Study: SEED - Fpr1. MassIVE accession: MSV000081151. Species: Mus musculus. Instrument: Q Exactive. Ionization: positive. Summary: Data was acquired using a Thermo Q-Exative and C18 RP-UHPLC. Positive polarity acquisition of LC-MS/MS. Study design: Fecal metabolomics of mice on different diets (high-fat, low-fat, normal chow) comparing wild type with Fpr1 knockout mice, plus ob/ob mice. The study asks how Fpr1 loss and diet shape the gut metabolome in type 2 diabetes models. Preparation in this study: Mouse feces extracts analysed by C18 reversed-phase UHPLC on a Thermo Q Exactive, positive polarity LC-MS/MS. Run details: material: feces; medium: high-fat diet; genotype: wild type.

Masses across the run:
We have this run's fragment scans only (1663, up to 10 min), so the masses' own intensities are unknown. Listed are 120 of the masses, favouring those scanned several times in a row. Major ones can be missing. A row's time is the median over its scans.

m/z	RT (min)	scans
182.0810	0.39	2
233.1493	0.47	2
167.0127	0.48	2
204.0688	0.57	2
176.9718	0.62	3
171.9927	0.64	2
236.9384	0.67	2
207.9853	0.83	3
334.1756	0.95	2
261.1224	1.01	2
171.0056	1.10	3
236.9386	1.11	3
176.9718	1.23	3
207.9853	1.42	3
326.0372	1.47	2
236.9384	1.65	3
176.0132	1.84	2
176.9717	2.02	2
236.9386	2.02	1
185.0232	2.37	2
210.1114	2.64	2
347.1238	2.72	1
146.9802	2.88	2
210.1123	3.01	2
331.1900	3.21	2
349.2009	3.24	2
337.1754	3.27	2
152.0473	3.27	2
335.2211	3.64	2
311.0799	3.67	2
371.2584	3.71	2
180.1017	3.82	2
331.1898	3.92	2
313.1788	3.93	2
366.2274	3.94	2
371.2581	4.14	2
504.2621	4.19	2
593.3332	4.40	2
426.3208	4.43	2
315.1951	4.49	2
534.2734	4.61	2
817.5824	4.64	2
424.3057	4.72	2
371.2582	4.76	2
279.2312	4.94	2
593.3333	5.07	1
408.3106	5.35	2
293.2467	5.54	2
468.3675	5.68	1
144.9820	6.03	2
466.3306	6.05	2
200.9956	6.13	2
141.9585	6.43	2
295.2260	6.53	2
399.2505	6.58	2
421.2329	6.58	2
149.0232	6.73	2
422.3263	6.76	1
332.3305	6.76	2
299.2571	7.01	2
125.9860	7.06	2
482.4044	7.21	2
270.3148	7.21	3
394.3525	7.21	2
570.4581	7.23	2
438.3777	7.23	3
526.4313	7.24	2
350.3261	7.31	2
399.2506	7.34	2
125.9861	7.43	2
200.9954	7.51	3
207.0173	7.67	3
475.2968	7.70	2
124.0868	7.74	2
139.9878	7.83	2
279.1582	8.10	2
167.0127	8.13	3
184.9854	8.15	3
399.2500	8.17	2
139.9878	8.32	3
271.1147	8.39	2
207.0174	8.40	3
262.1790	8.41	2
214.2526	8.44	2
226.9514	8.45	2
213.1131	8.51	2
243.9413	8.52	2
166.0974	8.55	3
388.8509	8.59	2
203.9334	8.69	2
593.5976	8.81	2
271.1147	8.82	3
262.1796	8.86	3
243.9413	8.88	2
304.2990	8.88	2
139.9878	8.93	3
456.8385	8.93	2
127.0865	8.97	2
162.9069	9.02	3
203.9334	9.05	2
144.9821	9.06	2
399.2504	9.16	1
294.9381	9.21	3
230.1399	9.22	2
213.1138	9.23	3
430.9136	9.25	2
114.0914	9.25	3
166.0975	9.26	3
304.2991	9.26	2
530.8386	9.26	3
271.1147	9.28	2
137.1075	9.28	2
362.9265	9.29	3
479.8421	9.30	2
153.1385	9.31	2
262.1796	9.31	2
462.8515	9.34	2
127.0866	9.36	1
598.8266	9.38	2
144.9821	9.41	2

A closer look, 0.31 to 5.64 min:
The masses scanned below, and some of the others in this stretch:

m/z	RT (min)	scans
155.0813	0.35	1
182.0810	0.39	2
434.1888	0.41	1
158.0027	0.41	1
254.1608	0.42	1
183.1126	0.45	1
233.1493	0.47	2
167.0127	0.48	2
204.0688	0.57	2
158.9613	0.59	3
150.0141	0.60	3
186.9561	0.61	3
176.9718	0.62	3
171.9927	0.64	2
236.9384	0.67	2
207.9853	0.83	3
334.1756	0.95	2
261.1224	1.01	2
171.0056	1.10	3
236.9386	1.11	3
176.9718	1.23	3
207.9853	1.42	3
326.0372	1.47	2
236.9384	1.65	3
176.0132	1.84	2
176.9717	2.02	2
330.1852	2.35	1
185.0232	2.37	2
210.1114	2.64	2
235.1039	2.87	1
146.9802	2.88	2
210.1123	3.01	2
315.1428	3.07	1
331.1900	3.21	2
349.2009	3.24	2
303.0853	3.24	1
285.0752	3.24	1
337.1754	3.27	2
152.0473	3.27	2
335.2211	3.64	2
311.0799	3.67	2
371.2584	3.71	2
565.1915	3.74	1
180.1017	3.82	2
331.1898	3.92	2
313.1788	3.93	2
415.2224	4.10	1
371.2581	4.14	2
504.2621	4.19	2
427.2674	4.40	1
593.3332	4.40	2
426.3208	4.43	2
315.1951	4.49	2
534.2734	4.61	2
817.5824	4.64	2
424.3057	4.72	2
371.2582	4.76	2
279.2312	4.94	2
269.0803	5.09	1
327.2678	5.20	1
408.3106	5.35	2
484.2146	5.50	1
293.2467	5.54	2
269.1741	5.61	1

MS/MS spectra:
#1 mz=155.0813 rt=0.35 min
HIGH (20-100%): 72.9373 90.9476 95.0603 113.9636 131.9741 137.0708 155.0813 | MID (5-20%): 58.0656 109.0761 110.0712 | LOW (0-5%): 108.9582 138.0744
Ion C7H11N2O2+, likely [M+H]+ of C7H10N2O2; structure open. Much of the strong signal is not assigned to this ion.

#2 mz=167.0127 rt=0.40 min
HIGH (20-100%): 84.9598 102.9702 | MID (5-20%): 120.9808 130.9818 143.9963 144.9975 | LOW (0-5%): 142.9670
Likely inorganic or metal-containing ion. Estimated probability 0.80.

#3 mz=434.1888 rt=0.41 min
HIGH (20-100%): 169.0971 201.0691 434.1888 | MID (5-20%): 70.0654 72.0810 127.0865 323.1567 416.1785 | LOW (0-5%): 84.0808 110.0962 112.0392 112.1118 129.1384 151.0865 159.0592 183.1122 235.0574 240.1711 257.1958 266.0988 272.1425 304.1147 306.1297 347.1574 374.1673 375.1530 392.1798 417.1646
Ion C17H32N5O4S2+, likely [M+H]+ of C17H31N5O4S2; structure open. Estimated probability 0.87. Likely class: Carboxylic acids and derivatives.
Peaks:
70.0654 = C4H8N+
72.0810 = C4H10N+
84.0808 = C5H10N+
110.0962 = C7H12N+
112.0392 = C5H6NO2+
112.1118 = C7H14N+
127.0865 = C6H11N2O+
129.1384 = C7H17N2+
151.0865 = C8H11N2O+
159.0592 = C6H11N2OS+
169.0971 = C8H13N2O2+
183.1122 = C9H15N2O2+
240.1711 = C12H22N3O2+
266.0988 = C9H20N3O2S2+
272.1425 = C12H22N3O2S+
304.1147 = C12H22N3O2S2+
306.1297 = C12H24N3O2S2+
323.1567 = C12H27N4O2S2+
347.1574 = C14H27N4O2S2+
374.1673 = C15H28N5O2S2+
416.1785 = C17H30N5O3S2+
434.1888 = C17H32N5O4S2+ precursor

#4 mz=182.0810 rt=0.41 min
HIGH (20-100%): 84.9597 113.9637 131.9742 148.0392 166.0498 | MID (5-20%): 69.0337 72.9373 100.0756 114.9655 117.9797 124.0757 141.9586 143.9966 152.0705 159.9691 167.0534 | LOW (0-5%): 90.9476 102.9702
Ion formula probably C9H12NO3+. Estimated probability 0.59.
Peaks:
69.0337 = C4H5O+
100.0756 = C5H10NO+
124.0757 = C7H10NO+
148.0392 = C8H6NO2+
152.0705 = C8H10NO2+
166.0498 = C8H8NO3+

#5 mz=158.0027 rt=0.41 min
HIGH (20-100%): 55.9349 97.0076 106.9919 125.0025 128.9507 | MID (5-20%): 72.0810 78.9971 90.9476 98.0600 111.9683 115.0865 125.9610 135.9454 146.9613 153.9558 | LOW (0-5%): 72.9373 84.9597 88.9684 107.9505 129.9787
No confident match or formula.

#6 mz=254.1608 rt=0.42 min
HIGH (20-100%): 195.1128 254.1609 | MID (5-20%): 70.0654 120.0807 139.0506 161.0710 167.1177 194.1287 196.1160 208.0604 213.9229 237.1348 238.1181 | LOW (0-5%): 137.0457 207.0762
Tentatively Verpacamide A, NC(N)=NCCCC1NC(=O)C2CCCN2C1=O or a related isomer (C11H19N5O2, [M+H]+). Estimated probability 0.54. Likely class: Carboxylic acids and derivatives.
Peaks:
70.0654 = C4H8N+
120.0807 = C8H10N+
137.0457 = C5H5N4O+
139.0506 = C6H7N2O2+
161.0710 = C9H9N2O+
167.1177 = C9H15N2O+
194.1287 = C10H16N3O+
195.1128 = C10H15N2O2+
237.1348 = C11H17N4O2+
254.1609 = C11H20N5O2+ precursor

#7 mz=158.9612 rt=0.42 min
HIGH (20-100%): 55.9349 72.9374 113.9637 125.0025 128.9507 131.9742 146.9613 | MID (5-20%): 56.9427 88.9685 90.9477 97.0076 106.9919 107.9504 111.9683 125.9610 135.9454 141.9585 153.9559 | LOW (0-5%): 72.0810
Likely inorganic or metal-containing ion. Estimated probability 0.80.

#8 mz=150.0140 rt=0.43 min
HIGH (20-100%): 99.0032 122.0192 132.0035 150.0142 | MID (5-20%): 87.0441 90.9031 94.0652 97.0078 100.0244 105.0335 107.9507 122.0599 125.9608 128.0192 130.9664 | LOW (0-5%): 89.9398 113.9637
Neutral losses: H2O to 132.0035, CO to 122.0192.

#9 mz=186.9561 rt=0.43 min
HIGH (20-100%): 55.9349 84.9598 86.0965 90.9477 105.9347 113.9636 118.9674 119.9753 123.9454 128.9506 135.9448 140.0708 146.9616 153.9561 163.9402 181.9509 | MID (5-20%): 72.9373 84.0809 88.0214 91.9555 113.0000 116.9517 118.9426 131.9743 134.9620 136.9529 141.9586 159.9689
Likely inorganic or metal-containing ion. Estimated probability 0.80.

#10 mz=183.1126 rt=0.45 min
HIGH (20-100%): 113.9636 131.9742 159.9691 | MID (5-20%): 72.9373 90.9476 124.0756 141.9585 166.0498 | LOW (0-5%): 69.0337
Ion formula probably C9H15N2O2+. May be an in-source fragment. Much of the strong signal is not assigned to this ion.

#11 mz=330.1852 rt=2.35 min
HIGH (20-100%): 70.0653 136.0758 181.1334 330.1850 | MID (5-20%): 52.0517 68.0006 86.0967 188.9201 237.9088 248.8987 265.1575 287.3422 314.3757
Low-mass fragments fit 136.0758 C8H10NO+, 86.0967 C5H12N+, 70.0653 C4H8N+.

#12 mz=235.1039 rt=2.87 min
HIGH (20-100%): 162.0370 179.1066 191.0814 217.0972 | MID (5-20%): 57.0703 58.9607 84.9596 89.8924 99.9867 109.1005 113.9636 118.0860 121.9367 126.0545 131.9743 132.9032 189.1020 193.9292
Low-mass fragments fit 118.0860 C5H12NO2+, 109.1005 C8H13+, 57.0703 C4H9+.

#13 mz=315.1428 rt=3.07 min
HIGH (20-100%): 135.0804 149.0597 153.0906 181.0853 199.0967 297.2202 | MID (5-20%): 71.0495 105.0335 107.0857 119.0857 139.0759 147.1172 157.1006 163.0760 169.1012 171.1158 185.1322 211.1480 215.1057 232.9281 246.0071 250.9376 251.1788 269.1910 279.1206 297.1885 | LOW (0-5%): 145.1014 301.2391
Ion formula probably C15H23O7+. Estimated probability 0.52.
Peaks:
71.0495 = C4H7O+
105.0335 = C7H5O+
107.0857 = C8H11+
119.0857 = C9H11+
135.0804 = C9H11O+
139.0759 = C8H11O2+
145.1014 = C11H13+
147.1172 = C11H15+
149.0597 = C9H9O2+
153.0906 = C9H13O2+
157.1006 = C12H13+
163.0760 = C10H11O2+
169.1012 = C13H13+
171.1158 = C13H15+
181.0853 = C10H13O3+
185.1322 = C14H17+
199.0967 = C10H15O4+
215.1057 = C14H15O2+

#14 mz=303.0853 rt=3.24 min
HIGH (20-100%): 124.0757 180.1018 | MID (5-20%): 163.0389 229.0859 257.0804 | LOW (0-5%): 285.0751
Ion C16H15O6+, likely [M+H]+ of C16H14O6; structure open. Much of the strong signal is not assigned to this ion.

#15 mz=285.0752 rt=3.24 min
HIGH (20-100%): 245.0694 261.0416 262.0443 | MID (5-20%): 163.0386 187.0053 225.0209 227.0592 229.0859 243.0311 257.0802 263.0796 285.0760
Ion C16H13O5+, likely [M+H]+ of C16H12O5; structure open. Much of the strong signal is not assigned to this ion.

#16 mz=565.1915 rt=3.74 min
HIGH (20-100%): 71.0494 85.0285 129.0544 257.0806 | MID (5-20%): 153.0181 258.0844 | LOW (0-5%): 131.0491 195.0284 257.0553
Tentatively CC1OC(OCC2OC(Oc3cc(O)c4c(c3)OC(c3ccccc3)CC4=O)C(O)C(O)C2O)C(O)C(O)C1O or a related isomer (C27H32O13, [M+H]+). Estimated probability 0.53. Likely class: Flavonoids.
Peaks:
71.0494 = C4H7O+
85.0285 = C4H5O2+
129.0544 = C6H9O3+
131.0491 = C9H7O+
153.0181 = C7H5O4+
195.0284 = C9H7O5+
257.0806 = C15H13O4+
Structure candidates for C27H32O13 [M+H]+, most likely first:
CC1OC(OCC2OC(Oc3cc(O)c4c(c3)OC(c3ccccc3)CC4=O)C(O)C(O)C2O)C(O)C(O)C1O: 33%
Pinocembrin 7-rhamnosylglucoside, CC1OC(OC2C(Oc3cc(O)c4c(c3)OC(c3ccccc3)CC4=O)OC(CO)C(O)C2O)C(O)C(O)C1O: 11%
not listed: 56%

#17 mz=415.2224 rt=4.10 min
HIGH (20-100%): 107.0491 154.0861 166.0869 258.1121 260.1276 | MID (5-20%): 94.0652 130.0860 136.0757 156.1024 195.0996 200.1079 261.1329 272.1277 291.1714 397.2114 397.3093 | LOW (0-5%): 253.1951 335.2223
Ion C23H31N2O5+, likely [M+H]+ of C23H30N2O5; structure open. Estimated probability 0.78.
Peaks:
94.0652 = C6H8N+
107.0491 = C7H7O+
130.0860 = C6H12NO2+
136.0757 = C8H10NO+
154.0861 = C8H12NO2+
156.1024 = C8H14NO2+
166.0869 = C9H12NO2+
253.1951 = C19H25+
258.1121 = C15H16NO3+
260.1276 = C15H18NO3+
272.1277 = C16H18NO3+
291.1714 = C16H23N2O3+
397.2114 = C23H29N2O4+

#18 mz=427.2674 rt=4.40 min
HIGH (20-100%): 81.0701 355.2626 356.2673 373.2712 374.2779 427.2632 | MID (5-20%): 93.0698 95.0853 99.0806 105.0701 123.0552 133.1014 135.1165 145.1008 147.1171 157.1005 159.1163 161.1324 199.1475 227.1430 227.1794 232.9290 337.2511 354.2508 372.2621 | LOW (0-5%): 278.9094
Low-mass fragments fit 161.1324 C12H17+, 159.1163 C12H15+, 157.1005 C12H13+, 147.1171 C11H15+, 145.1008 C11H13+, 135.1165 C10H15+, 133.1014 C10H13+, 123.0552 C6H7N2O+, 105.0701 C8H9+, 99.0806 C6H11O+, 95.0853 C7H11+, 93.0698 C7H9+, 81.0701 C6H9+.

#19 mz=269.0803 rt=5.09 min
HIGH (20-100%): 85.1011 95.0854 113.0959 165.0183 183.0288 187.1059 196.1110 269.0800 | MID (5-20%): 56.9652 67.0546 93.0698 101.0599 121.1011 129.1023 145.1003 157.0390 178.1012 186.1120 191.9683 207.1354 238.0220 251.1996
Ion formula probably C16H13O4+. Another ion of the same compound would help confirm this. Much of the strong signal is not assigned to this ion.

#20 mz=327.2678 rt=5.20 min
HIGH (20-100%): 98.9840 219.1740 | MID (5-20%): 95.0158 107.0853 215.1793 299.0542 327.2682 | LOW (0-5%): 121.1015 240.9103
Ion formula probably C23H35O+. Estimated probability 0.50.
Peaks:
107.0853 = C8H11+
121.1015 = C9H13+
215.1793 = C16H23+
219.1740 = C15H23O+
327.2682 = C23H35O+ precursor
Structure candidates for C23H34O [M+H]+, most likely first:
C=C(C)C1CCC(C)=CC1c1c(CCC)cc(CCC)cc1OC: 16%
C=C(C)C1CCC(C)=CC1c1c(O)cc(CCCC)cc1C(C)C: 7%
not listed: 77%

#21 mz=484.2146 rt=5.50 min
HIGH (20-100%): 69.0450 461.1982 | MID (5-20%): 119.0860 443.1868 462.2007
Low-mass fragments fit 119.0860 C9H11+, 69.0450 C3H5N2+.

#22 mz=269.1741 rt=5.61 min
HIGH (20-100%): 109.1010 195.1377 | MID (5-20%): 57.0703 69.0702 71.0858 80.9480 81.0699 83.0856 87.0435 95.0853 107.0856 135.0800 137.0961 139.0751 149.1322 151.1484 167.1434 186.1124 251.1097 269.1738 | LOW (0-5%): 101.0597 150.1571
Ion C15H25O4+, likely [M+H]+ of C15H24O4; structure open. Estimated probability 0.83.
Peaks:
57.0703 = C4H9+
69.0702 = C5H9+
71.0858 = C5H11+
81.0699 = C6H9+
83.0856 = C6H11+
87.0435 = C4H7O2+
95.0853 = C7H11+
101.0597 = C5H9O2+
107.0856 = C8H11+
109.1010 = C8H13+
135.0800 = C9H11O+
137.0961 = C9H13O+
139.0751 = C8H11O2+
149.1322 = C11H17+
151.1484 = C11H19+
167.1434 = C11H19O+
195.1377 = C12H19O2+
269.1738 = C15H25O4+ precursor

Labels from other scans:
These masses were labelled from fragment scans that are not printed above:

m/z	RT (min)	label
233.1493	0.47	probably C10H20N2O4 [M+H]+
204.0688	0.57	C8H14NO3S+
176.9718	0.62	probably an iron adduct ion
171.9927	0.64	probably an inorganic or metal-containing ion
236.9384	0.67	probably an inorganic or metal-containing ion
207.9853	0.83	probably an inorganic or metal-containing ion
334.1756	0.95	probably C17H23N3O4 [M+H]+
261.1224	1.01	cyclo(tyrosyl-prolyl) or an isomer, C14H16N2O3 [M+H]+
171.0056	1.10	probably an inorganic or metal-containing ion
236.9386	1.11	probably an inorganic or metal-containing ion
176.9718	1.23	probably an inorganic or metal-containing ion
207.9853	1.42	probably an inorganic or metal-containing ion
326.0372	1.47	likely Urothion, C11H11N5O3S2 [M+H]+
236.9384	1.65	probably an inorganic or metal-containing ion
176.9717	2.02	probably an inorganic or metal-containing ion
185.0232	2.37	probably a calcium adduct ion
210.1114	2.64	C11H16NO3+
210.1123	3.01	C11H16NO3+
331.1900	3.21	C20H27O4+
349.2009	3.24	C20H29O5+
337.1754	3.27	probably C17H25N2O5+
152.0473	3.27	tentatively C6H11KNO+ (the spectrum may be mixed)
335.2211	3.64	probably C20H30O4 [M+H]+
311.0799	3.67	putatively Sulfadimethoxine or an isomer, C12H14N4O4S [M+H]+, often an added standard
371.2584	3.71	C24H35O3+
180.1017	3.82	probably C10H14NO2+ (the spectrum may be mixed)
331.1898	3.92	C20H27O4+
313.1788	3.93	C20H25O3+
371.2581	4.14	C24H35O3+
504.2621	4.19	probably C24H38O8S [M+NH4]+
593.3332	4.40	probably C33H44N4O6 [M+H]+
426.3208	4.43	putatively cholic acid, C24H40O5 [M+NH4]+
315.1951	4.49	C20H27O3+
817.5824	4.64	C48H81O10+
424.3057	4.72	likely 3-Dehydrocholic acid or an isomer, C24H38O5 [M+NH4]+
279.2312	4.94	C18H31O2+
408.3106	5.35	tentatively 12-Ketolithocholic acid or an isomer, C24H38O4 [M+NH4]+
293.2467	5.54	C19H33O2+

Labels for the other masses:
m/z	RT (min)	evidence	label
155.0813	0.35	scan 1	probably C7H10N2O2 [M+H]+ (the spectrum may be mixed)
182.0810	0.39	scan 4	tentatively C9H12NO3+
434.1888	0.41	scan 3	probably C17H31N5O4S2 [M+H]+
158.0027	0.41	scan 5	not assigned
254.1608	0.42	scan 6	tentatively Verpacamide A or an isomer, C11H19N5O2 [M+H]+
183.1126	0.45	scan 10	tentatively C9H15N2O2+ (the spectrum may be mixed)
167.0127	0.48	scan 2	probably an inorganic or metal-containing ion
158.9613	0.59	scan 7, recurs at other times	probably an inorganic or metal-containing ion (perhaps background, or a peak's tail)
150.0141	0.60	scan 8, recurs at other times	not assigned (perhaps background, or a peak's tail)
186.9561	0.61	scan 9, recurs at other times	probably an inorganic or metal-containing ion (perhaps background, or a peak's tail)
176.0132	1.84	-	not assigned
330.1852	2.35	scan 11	not assigned
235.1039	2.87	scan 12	not assigned
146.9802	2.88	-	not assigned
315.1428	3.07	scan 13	tentatively C15H23O7+
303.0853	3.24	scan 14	probably C16H14O6 [M+H]+ (the spectrum may be mixed)
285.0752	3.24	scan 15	probably C16H12O5 [M+H]+ (the spectrum may be mixed)
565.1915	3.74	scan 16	tentatively CC1OC(OCC2OC(Oc3cc(O)c4c(c3)OC(c3ccccc3)CC4=O)C(O)C(O)C2O)C(O)C(O)C1O or an isomer, C27H32O13 [M+H]+
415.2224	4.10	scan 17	probably C23H30N2O5 [M+H]+
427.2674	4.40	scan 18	not assigned
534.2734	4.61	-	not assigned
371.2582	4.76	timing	probably [M+H-2H2O]+ of the molecule that gives 424.3057 (likely 3-Dehydrocholic acid or an isomer)
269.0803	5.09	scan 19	tentatively C16H13O4+ (the spectrum may be mixed)
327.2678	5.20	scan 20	tentatively C23H35O+
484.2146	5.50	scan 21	not assigned
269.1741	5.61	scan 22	probably C15H24O4 [M+H]+

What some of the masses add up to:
- At 4.72 min, 2 masses probably come from one molecule, likely 3-Dehydrocholic acid or an isomer (C24H38O5): 424.3057 [M+NH4]+ and 371.2582 [M+H-2H2O]+.